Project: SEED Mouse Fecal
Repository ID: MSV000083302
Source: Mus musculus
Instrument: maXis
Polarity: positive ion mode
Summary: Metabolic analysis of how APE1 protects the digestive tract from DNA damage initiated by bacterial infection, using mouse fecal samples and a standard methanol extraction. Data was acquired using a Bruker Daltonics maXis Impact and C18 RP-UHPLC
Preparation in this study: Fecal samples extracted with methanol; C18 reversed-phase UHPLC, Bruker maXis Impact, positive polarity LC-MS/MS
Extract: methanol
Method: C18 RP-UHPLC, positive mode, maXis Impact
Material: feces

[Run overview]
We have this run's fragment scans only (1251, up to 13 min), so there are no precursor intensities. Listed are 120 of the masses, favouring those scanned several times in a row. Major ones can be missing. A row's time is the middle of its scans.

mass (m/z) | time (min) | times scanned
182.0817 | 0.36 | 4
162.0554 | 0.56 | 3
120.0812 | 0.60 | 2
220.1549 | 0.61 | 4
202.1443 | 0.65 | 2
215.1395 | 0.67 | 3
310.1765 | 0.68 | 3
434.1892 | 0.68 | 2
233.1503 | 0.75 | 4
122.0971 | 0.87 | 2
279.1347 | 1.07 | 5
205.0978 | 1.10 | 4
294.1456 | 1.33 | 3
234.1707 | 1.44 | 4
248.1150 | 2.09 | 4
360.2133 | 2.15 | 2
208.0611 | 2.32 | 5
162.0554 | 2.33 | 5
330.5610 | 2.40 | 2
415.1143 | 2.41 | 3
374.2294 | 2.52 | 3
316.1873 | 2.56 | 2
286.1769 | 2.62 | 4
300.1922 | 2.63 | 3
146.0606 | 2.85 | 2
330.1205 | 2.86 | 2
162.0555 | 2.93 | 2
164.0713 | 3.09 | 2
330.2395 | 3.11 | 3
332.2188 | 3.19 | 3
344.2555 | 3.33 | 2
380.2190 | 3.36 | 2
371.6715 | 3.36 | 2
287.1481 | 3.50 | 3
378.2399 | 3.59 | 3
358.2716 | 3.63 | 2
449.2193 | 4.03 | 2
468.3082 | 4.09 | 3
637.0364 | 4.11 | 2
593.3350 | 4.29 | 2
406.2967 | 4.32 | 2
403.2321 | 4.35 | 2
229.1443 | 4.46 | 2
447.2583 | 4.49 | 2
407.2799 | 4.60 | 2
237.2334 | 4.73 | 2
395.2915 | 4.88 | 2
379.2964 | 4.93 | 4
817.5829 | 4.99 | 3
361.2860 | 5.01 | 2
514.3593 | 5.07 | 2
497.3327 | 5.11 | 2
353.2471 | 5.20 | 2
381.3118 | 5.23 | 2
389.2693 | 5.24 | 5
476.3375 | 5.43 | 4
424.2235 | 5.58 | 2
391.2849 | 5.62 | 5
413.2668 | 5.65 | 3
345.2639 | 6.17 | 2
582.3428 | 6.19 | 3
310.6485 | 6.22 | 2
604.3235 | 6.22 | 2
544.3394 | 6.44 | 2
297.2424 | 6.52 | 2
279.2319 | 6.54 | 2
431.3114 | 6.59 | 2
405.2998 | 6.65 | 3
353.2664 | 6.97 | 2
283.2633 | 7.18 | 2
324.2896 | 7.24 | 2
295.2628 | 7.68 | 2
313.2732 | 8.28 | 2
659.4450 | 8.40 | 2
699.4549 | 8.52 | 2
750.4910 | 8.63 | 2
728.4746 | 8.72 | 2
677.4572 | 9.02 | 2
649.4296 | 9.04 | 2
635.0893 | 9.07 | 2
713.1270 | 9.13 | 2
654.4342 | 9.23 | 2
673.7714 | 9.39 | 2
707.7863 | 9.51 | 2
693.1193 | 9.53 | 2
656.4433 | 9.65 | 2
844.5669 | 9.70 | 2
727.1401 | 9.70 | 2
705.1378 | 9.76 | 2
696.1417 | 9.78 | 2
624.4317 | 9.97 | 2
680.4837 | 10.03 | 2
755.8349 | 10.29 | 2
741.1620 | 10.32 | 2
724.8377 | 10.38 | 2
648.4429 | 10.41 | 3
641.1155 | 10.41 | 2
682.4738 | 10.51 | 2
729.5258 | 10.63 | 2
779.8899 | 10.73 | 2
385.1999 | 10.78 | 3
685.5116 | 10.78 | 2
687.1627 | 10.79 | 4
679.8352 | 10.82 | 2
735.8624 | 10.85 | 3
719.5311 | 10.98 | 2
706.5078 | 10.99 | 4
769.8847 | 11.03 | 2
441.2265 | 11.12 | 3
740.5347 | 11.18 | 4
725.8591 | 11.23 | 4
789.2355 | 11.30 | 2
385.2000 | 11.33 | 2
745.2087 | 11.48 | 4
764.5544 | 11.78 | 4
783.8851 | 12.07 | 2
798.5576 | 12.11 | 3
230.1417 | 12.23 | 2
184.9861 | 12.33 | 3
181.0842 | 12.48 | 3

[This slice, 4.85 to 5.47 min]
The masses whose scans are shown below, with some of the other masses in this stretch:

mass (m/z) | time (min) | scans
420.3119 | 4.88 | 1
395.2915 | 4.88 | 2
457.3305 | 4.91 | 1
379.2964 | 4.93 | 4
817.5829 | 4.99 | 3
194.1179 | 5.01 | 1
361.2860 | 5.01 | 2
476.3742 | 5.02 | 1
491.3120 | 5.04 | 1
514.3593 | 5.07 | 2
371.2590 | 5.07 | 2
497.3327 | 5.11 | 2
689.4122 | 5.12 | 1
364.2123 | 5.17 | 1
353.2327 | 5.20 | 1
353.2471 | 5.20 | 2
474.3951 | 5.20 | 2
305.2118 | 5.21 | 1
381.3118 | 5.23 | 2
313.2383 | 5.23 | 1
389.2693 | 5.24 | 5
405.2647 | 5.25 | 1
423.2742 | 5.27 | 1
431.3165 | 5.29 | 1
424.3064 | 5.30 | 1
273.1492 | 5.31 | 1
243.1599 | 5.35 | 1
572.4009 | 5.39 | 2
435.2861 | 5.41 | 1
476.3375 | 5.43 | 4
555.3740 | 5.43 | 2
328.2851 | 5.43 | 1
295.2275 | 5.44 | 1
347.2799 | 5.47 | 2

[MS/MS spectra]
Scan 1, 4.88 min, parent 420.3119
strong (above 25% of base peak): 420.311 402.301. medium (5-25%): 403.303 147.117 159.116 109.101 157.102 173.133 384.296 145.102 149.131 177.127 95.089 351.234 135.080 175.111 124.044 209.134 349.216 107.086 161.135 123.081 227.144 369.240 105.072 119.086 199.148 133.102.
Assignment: C25H42NO4+; most likely C25H41NO4 as [M+H]+. No structure assigned.
Assigned peaks: 107.086: C8H11+; 109.101: C8H13+; 119.086: C9H11+; 123.081: C8H11O+; 133.102: C10H13+; 145.102: C11H13+; 147.117: C11H15+; 157.102: C12H13+; 159.116: C12H15+; 173.133: C13H17+; 175.111: C12H15O+; 199.148: C15H19+; 209.134: C16H17+; 227.144: C16H19O+; 402.301: C25H40NO3+ loss of H2O; 420.311: C25H42NO4+ precursor

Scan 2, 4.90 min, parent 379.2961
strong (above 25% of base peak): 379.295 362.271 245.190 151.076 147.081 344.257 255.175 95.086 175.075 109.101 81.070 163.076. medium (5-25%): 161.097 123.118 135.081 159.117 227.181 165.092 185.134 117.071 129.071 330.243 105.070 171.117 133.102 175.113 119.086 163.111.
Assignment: Ion formula C22H39N2O3+; adduct and structure open.
Assigned peaks: 81.070: C6H9+; 95.086: C7H11+; 105.070: C8H9+; 109.101: C8H13+; 117.071: C9H9+; 119.086: C9H11+; 123.118: C9H15+; 129.071: C10H9+; 133.102: C10H13+; 135.081: C9H11O+; 147.081: C10H11O+; 151.076: C9H11O2+; 159.117: C12H15+; 161.097: C11H13O+; 163.076: C10H11O2+; 165.092: C10H13O2+; 171.117: C13H15+; 175.075: C11H11O2+; 175.113: C12H15O+; 185.134: C14H17+; 245.190: C17H25O+; 330.243: C21H32NO2+; 344.257: C22H34NO2+ loss of H2O + NH3; 362.271: C22H36NO3+ loss of NH3; 379.295: C22H39N2O3+ precursor

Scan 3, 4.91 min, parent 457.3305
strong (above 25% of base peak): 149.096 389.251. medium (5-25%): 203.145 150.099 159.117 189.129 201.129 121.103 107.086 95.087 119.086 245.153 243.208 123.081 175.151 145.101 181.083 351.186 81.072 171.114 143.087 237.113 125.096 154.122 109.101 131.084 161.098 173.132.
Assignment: Tentative composition C29H45O4+. This scan alone may not settle the call.
Assigned peaks: 107.086: C8H11+; 109.101: C8H13+; 119.086: C9H11+; 121.103: C9H13+; 123.081: C8H11O+; 125.096: C8H13O+; 145.101: C11H13+; 149.096: C10H13O+; 159.117: C12H15+; 189.129: C13H17O+; 201.129: C14H17O+; 203.145: C14H19O+; 237.113: C13H17O4+; 245.153: C16H21O2+

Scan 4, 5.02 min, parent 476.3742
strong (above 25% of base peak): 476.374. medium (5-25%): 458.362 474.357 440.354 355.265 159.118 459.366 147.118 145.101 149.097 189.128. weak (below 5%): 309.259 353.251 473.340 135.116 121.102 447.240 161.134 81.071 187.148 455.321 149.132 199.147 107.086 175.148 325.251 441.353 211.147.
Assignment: Ion formula C29H50NO4+; adduct and structure open.
Assigned peaks: 107.086: C8H11+; 121.102: C9H13+; 135.116: C10H15+; 145.101: C11H13+; 147.118: C11H15+; 149.097: C10H13O+; 149.132: C11H17+; 159.118: C12H15+; 161.134: C12H17+; 175.148: C13H19+; 187.148: C14H19+; 189.128: C13H17O+; 199.147: C15H19+; 440.354: C29H46NO2+ loss of 2 H2O; 458.362: C29H48NO3+ loss of H2O; 476.374: C29H50NO4+ precursor

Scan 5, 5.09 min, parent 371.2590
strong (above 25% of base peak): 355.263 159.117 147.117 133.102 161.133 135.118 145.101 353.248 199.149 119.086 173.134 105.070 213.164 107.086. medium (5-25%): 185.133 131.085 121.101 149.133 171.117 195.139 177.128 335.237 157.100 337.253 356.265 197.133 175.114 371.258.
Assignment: Level 3: related to the [M+H-2H2O]+ ion of 1beta,3alpha,7alpha-Trihydroxy-5beta-cholan-24-oic Acid, CC(CCC(=O)O)C1CCC2C3C(O)CC4CC(O)CC(O)C4(C)C3CCC12C, with -H2 (-2.0157 Da). That gives C24H35O3+. The link is tentative.
Assigned peaks: 105.070: C8H9+; 107.086: C8H11+; 119.086: C9H11+; 121.101: C9H13+; 131.085: C10H11+; 133.102: C10H13+; 135.118: C10H15+; 145.101: C11H13+; 147.117: C11H15+; 149.133: C11H17+; 159.117: C12H15+; 161.133: C12H17+; 171.117: C13H15+; 173.134: C13H17+; 175.114: C12H15O+; 177.128: C12H17O+; 185.133: C14H17+; 195.139: C12H19O2+; 197.133: C15H17+; 199.149: C15H19+; 213.164: C16H21+; 335.237: C24H31O+ loss of 2 H2O; 353.248: C24H33O2+ loss of H2O; 371.258: C24H35O3+ precursor

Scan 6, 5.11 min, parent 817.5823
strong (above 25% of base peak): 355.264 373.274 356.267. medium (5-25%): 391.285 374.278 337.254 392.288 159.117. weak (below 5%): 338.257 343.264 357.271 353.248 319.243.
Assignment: Ion formula C48H81O10+; adduct and structure open. Class: Steroids and steroid derivatives.
Assigned peaks: 159.117: C12H15+; 337.254: C24H33O+; 355.264: C24H35O2+; 373.274: C24H37O3+; 391.285: C24H39O4+

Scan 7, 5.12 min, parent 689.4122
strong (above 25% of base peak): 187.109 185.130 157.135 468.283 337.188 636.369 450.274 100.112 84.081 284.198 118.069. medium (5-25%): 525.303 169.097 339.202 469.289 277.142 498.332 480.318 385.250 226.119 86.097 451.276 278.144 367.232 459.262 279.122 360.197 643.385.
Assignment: Low-mass fragments fit 157.135 C8H17N2O+, 100.112 C6H14N+, 86.097 C5H12N+, 84.081 C5H10N+. Often a marker: 84.081 (lysine or pipecolate immonium); isomers are possible.

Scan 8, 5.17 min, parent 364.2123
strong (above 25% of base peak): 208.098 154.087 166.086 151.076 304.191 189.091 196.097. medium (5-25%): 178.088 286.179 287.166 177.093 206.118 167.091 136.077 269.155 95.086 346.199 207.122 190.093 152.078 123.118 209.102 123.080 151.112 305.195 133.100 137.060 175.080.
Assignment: C20H30NO5+; most likely C20H29NO5 as [M+H]+. No structure assigned.
Assigned peaks: 95.086: C7H11+; 123.080: C8H11O+; 123.118: C9H15+; 136.077: C8H10NO+; 137.060: C8H9O2+; 151.076: C9H11O2+; 151.112: C10H15O+; 154.087: C8H12NO2+; 166.086: C9H12NO2+; 177.093: C11H13O2+; 178.088: C10H12NO2+; 189.091: C12H13O2+; 196.097: C10H14NO3+; 206.118: C12H16NO2+; 207.122: C9H19O5+; 208.098: C11H14NO3+; 269.155: C18H21O2+; 287.166: C18H23O3+ loss of C2H7NO2; 304.191: C18H26NO3+ loss of C2H4O2

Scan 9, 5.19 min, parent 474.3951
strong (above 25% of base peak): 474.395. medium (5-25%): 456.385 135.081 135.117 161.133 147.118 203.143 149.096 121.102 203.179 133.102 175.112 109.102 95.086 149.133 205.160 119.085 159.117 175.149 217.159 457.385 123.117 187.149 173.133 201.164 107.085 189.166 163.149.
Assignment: Ion formula C30H52NO3+; adduct and structure open.
Assigned peaks: 95.086: C7H11+; 107.085: C8H11+; 109.102: C8H13+; 119.085: C9H11+; 121.102: C9H13+; 123.117: C9H15+; 133.102: C10H13+; 135.081: C9H11O+; 135.117: C10H15+; 147.118: C11H15+; 149.096: C10H13O+; 149.133: C11H17+; 159.117: C12H15+; 161.133: C12H17+; 163.149: C12H19+; 173.133: C13H17+; 175.112: C12H15O+; 175.149: C13H19+; 187.149: C14H19+; 189.166: C14H21+; 201.164: C15H21+; 203.143: C14H19O+; 203.179: C15H23+; 205.160: C14H21O+; 217.159: C15H21O+; 456.385: C30H50NO2+ loss of H2O; 474.395: C30H52NO3+ precursor

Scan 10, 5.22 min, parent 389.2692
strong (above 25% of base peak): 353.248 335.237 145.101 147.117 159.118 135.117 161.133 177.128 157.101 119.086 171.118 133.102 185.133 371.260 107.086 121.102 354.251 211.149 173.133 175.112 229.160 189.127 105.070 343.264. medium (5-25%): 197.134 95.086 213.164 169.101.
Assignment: Ion formula C24H37O4+; adduct and structure open. Class: Steroids and steroid derivatives.
Assigned peaks: 95.086: C7H11+; 105.070: C8H9+; 107.086: C8H11+; 119.086: C9H11+; 121.102: C9H13+; 133.102: C10H13+; 135.117: C10H15+; 145.101: C11H13+; 147.117: C11H15+; 157.101: C12H13+; 159.118: C12H15+; 161.133: C12H17+; 169.101: C13H13+; 171.118: C13H15+; 173.133: C13H17+; 175.112: C12H15O+; 177.128: C12H17O+; 185.133: C14H17+; 189.127: C13H17O+; 197.134: C15H17+; 211.149: C16H19+; 213.164: C16H21+; 229.160: C16H21O+; 335.237: C24H31O+ loss of 3 H2O; 343.264: C23H35O2+ loss of CH2O2; 353.248: C24H33O2+ loss of 2 H2O; 371.260: C24H35O3+ loss of H2O

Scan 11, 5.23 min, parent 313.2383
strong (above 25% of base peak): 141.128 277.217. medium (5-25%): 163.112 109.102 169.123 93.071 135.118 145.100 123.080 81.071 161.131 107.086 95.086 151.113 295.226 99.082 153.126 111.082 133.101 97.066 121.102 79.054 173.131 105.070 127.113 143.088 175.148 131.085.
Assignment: Ion formula C18H33O4+; adduct and structure open.
Assigned peaks: 79.054: C6H7+; 93.071: C7H9+; 95.086: C7H11+; 99.082: C6H11O+; 105.070: C8H9+; 107.086: C8H11+; 109.102: C8H13+; 121.102: C9H13+; 123.080: C8H11O+; 127.113: C8H15O+; 131.085: C10H11+; 133.101: C10H13+; 135.118: C10H15+; 141.128: C9H17O+; 151.113: C10H15O+; 163.112: C11H15O+; 169.123: C10H17O2+; 277.217: C18H29O2+ loss of 2 H2O; 295.226: C18H31O3+ loss of H2O

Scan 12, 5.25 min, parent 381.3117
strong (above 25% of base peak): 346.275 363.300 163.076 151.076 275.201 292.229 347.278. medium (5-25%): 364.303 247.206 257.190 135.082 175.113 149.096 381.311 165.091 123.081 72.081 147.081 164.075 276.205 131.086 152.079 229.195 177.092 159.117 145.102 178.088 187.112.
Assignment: Tentative composition C22H41N2O3+.
Assigned peaks: 72.081: C4H10N+; 123.081: C8H11O+; 131.086: C10H11+; 135.082: C9H11O+; 145.102: C11H13+; 147.081: C10H11O+; 149.096: C10H13O+; 151.076: C9H11O2+; 159.117: C12H15+; 163.076: C10H11O2+; 165.091: C10H13O2+; 175.113: C12H15O+; 177.092: C11H13O2+; 187.112: C13H15O+; 247.206: C17H27O+; 292.229: C18H30NO2+ loss of C4H11NO; 346.275: C22H36NO2+ loss of H2O + NH3; 363.300: C22H39N2O2+ loss of H2O; 381.311: C22H41N2O3+ precursor

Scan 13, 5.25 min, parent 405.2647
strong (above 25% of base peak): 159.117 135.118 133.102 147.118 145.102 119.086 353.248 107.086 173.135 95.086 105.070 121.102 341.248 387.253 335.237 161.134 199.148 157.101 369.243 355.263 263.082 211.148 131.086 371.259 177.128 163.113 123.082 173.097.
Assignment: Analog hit: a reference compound | CC(CCC(=O)O)C1CCC2C3CC(=O)C4CC(=O)CCC4(C)C3CCC12C | [M+H]+ | delta +15.9949 | +O. Ion C24H37O5+, neutral C24H36O5. The formula is firmer than the structure.
Assigned peaks: 95.086: C7H11+; 105.070: C8H9+; 107.086: C8H11+; 119.086: C9H11+; 121.102: C9H13+; 131.086: C10H11+; 133.102: C10H13+; 135.118: C10H15+; 145.102: C11H13+; 147.118: C11H15+; 157.101: C12H13+; 159.117: C12H15+; 161.134: C12H17+; 163.113: C11H15O+; 173.097: C12H13O+; 177.128: C12H17O+; 199.148: C15H19+; 211.148: C16H19+; 369.243: C24H33O3+ loss of 2 H2O; 387.253: C24H35O4+ loss of H2O

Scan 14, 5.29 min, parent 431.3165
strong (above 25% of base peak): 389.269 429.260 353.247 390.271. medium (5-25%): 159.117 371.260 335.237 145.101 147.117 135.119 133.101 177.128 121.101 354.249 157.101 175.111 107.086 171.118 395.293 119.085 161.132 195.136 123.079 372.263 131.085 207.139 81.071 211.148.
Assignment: Ion formula C27H43O4+; adduct and structure open. Another ion of the same compound would help confirm this.
Assigned peaks: 81.071: C6H9+; 107.086: C8H11+; 119.085: C9H11+; 121.101: C9H13+; 131.085: C10H11+; 133.101: C10H13+; 145.101: C11H13+; 147.117: C11H15+; 157.101: C12H13+; 159.117: C12H15+; 161.132: C12H17+; 171.118: C13H15+; 177.128: C12H17O+; 207.139: C13H19O2+; 211.148: C16H19+; 335.237: C24H31O+; 353.247: C24H33O2+; 371.260: C24H35O3+ loss of C3H8O; 389.269: C24H37O4+ loss of C3H6

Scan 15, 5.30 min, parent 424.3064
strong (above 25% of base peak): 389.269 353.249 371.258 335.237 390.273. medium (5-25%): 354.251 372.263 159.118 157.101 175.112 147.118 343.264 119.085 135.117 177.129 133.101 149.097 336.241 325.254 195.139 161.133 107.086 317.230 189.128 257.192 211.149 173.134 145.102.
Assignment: [M+NH4]+ of C24H38O5; probably CC(CCC(=O)O)C1CCC2C3C(=O)C(O)C4CC(O)CCC4(C)C3CCC12C or a near isomer. Class: Steroids and steroid derivatives.
Assigned peaks: 107.086: C8H11+; 119.085: C9H11+; 133.101: C10H13+; 135.117: C10H15+; 145.102: C11H13+; 147.118: C11H15+; 149.097: C10H13O+; 157.101: C12H13+; 159.118: C12H15+; 161.133: C12H17+; 173.134: C13H17+; 175.112: C12H15O+; 177.129: C12H17O+; 189.128: C13H17O+; 195.139: C12H19O2+; 211.149: C16H19+; 325.254: C23H33O+; 335.237: C24H31O+; 343.264: C23H35O2+; 353.249: C24H33O2+; 371.258: C24H35O3+ loss of 2 H2O + NH3; 389.269: C24H37O4+ loss of H2O + NH3
Candidates for C24H38O5 [M+NH4]+, with the chance of each: CC(CCC(=O)O)C1CCC2C3C(=O)C(O)C4CC(O)CCC4(C)C3CCC12C, p=0.14; other, p=0.86

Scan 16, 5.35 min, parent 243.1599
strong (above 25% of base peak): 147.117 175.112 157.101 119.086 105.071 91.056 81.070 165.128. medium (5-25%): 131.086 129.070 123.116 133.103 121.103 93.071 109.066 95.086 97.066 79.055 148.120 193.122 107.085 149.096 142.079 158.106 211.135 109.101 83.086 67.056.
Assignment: A weak lead: FA 12:2;O2 methyl ester, C13H22O4, [M+H]+.
Assigned peaks: 79.055: C6H7+; 81.070: C6H9+; 83.086: C6H11+; 91.056: C7H7+; 93.071: C7H9+; 95.086: C7H11+; 97.066: C6H9O+; 105.071: C8H9+; 107.085: C8H11+; 109.066: C7H9O+; 109.101: C8H13+; 119.086: C9H11+; 121.103: C9H13+; 129.070: C10H9+; 131.086: C10H11+; 147.117: C11H15+; 149.096: C10H13O+; 157.101: C12H13+; 165.128: C11H17O+ loss of C2H6O3; 175.112: C12H15O+; 193.122: C12H17O2+; 211.135: C12H19O3+ loss of CH4O

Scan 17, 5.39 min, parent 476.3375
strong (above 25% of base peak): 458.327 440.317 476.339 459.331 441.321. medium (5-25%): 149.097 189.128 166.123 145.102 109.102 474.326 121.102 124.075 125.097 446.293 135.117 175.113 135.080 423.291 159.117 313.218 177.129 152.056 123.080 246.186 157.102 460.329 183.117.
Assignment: Ion formula C28H46NO5+; adduct and structure open.
Assigned peaks: 109.102: C8H13+; 121.102: C9H13+; 123.080: C8H11O+; 124.075: C7H10NO+; 125.097: C8H13O+; 135.080: C9H11O+; 135.117: C10H15+; 145.102: C11H13+; 149.097: C10H13O+; 152.056: C4H10NO5+; 157.102: C12H13+; 159.117: C12H15+; 166.123: C10H16NO+; 175.113: C12H15O+; 177.129: C12H17O+; 183.117: C14H15+; 189.128: C13H17O+; 246.186: C16H24NO+; 313.218: C21H29O2+; 423.291: C28H39O3+ loss of 2 H2O + NH3; 440.317: C28H42NO3+ loss of 2 H2O; 446.293: C26H40NO5+ loss of C2H6; 458.327: C28H44NO4+ loss of H2O; 476.339: C28H46NO5+ precursor

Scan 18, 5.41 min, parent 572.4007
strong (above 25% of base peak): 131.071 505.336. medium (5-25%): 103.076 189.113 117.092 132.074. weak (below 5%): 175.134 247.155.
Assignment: C27H58NO11+; most likely C27H54O11 as [M+NH4]+. No structure assigned. Class: Organooxygen compounds.
Assigned peaks: 103.076: C5H11O2+; 117.092: C6H13O2+; 131.071: C6H11O3+; 175.134: C9H19O3+; 189.113: C9H17O4+; 247.155: C12H23O5+; 505.336: C26H49O9+
Candidates for C27H54O11 [M+NH4]+, with the chance of each: CC(O)COC(C)COC(C)COC(C)COC(C)COC(C)COC(C)COC(C)COC(C)C(=O)O (in silico), p=0.21; CC(O)COC(C)COC(C)COC(C)C(=O)OC(C)COC(C)COC(C)COC(C)COC(C)CO, p=0.06; CC(O)COC(C)COC(C)COC(C)COC(C)COC(C)COC(C)COC(C)COCCC(=O)O, p=0.04; other, p=0.69

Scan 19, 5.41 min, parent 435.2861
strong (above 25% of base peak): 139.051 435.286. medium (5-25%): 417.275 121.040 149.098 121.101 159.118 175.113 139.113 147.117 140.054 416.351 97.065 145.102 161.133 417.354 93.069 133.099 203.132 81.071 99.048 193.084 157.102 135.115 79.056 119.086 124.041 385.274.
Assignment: Tentative composition C24H39N2O5+.
Assigned peaks: 81.071: C6H9+; 93.069: C7H9+; 97.065: C6H9O+; 119.086: C9H11+; 121.040: C6H5N2O+; 121.101: C9H13+; 139.051: C6H7N2O2+; 139.113: C9H15O+; 145.102: C11H13+; 147.117: C11H15+; 157.102: C12H13+; 159.118: C12H15+; 161.133: C12H17+; 175.113: C12H15O+; 193.084: C6H13N2O5+; 417.275: C24H37N2O4+ loss of H2O; 435.286: C24H39N2O5+ precursor

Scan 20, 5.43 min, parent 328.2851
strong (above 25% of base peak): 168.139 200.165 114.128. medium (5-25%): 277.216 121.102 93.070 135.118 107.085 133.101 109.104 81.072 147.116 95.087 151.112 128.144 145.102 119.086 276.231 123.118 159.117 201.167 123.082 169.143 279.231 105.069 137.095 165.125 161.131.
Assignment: Tentative composition C19H38NO3+.
Assigned peaks: 93.070: C7H9+; 95.087: C7H11+; 105.069: C8H9+; 107.085: C8H11+; 114.128: C7H16N+; 119.086: C9H11+; 121.102: C9H13+; 123.082: C8H11O+; 123.118: C9H15+; 128.144: C8H18N+; 133.101: C10H13+; 135.118: C10H15+; 145.102: C11H13+; 147.116: C11H15+; 151.112: C10H15O+; 159.117: C12H15+; 168.139: C10H18NO+; 200.165: C11H22NO2+; 279.231: C18H31O2+

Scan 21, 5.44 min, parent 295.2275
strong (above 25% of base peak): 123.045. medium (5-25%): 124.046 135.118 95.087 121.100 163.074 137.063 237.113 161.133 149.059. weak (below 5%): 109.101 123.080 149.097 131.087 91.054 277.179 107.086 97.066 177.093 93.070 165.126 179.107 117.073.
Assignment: Ion formula C18H31O3+; adduct and structure open.
Assigned peaks: 91.054: C7H7+; 95.087: C7H11+; 107.086: C8H11+; 109.101: C8H13+; 121.100: C9H13+; 123.045: C7H7O2+; 135.118: C10H15+; 149.097: C10H13O+; 161.133: C12H17+

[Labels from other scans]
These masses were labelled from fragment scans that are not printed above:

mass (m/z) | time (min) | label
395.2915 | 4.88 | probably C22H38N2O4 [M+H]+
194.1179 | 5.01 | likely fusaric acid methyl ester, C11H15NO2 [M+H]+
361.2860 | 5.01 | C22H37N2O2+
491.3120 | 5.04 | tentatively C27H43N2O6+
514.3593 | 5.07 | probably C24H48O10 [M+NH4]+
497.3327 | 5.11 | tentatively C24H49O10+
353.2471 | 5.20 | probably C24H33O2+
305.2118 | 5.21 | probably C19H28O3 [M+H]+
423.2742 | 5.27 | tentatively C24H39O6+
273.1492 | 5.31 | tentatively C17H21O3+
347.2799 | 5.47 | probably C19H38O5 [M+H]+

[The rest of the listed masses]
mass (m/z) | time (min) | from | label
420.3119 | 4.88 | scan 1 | probably C25H41NO4 [M+H]+
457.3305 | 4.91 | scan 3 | tentatively C29H45O4+
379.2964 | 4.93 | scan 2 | C22H39N2O3+
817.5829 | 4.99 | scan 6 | C48H81O10+
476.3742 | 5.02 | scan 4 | C29H50NO4+
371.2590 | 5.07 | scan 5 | C24H35O3+
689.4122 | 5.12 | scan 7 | unassigned
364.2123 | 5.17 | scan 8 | probably C20H29NO5 [M+H]+
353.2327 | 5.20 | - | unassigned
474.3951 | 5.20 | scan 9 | C30H52NO3+
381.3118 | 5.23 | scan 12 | tentatively C22H41N2O3+
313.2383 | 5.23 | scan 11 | C18H33O4+
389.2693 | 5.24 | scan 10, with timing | probably [M+H-H2O]+ of the molecule that gives 424.3064 (C24H38O5)
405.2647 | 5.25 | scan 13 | probably C24H36O5 [M+H]+
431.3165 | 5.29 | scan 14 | probably C27H43O4+
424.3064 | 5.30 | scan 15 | likely CC(CCC(=O)O)C1CCC2C3C(=O)C(O)C4CC(O)CCC4(C)C3CCC12C or an isomer, C24H38O5 [M+NH4]+
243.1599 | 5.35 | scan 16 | tentatively FA 12:2;O2 methyl ester, C13H22O4 [M+H]+
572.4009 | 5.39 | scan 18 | probably C27H54O11 [M+NH4]+
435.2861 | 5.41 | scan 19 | tentatively C24H39N2O5+
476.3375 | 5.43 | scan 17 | C28H46NO5+
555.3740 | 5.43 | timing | probably [M+H]+ of the molecule that gives 572.4009 (C27H54O11)
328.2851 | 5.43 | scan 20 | tentatively C19H38NO3+
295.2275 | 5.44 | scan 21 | C18H31O3+

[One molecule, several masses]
- At 5.30 min, 2 masses probably come from one molecule, likely CC(CCC(=O)O)C1CCC2C3C(=O)C(O)C4CC(O)CCC4(C)C3CCC12C or an isomer (C24H38O5): 424.3064 [M+NH4]+ and 389.2693 [M+H-H2O]+.
- At 5.39 min, 2 masses probably come from one molecule, C27H54O11: 572.4009 [M+NH4]+ and 555.3740 [M+H]+.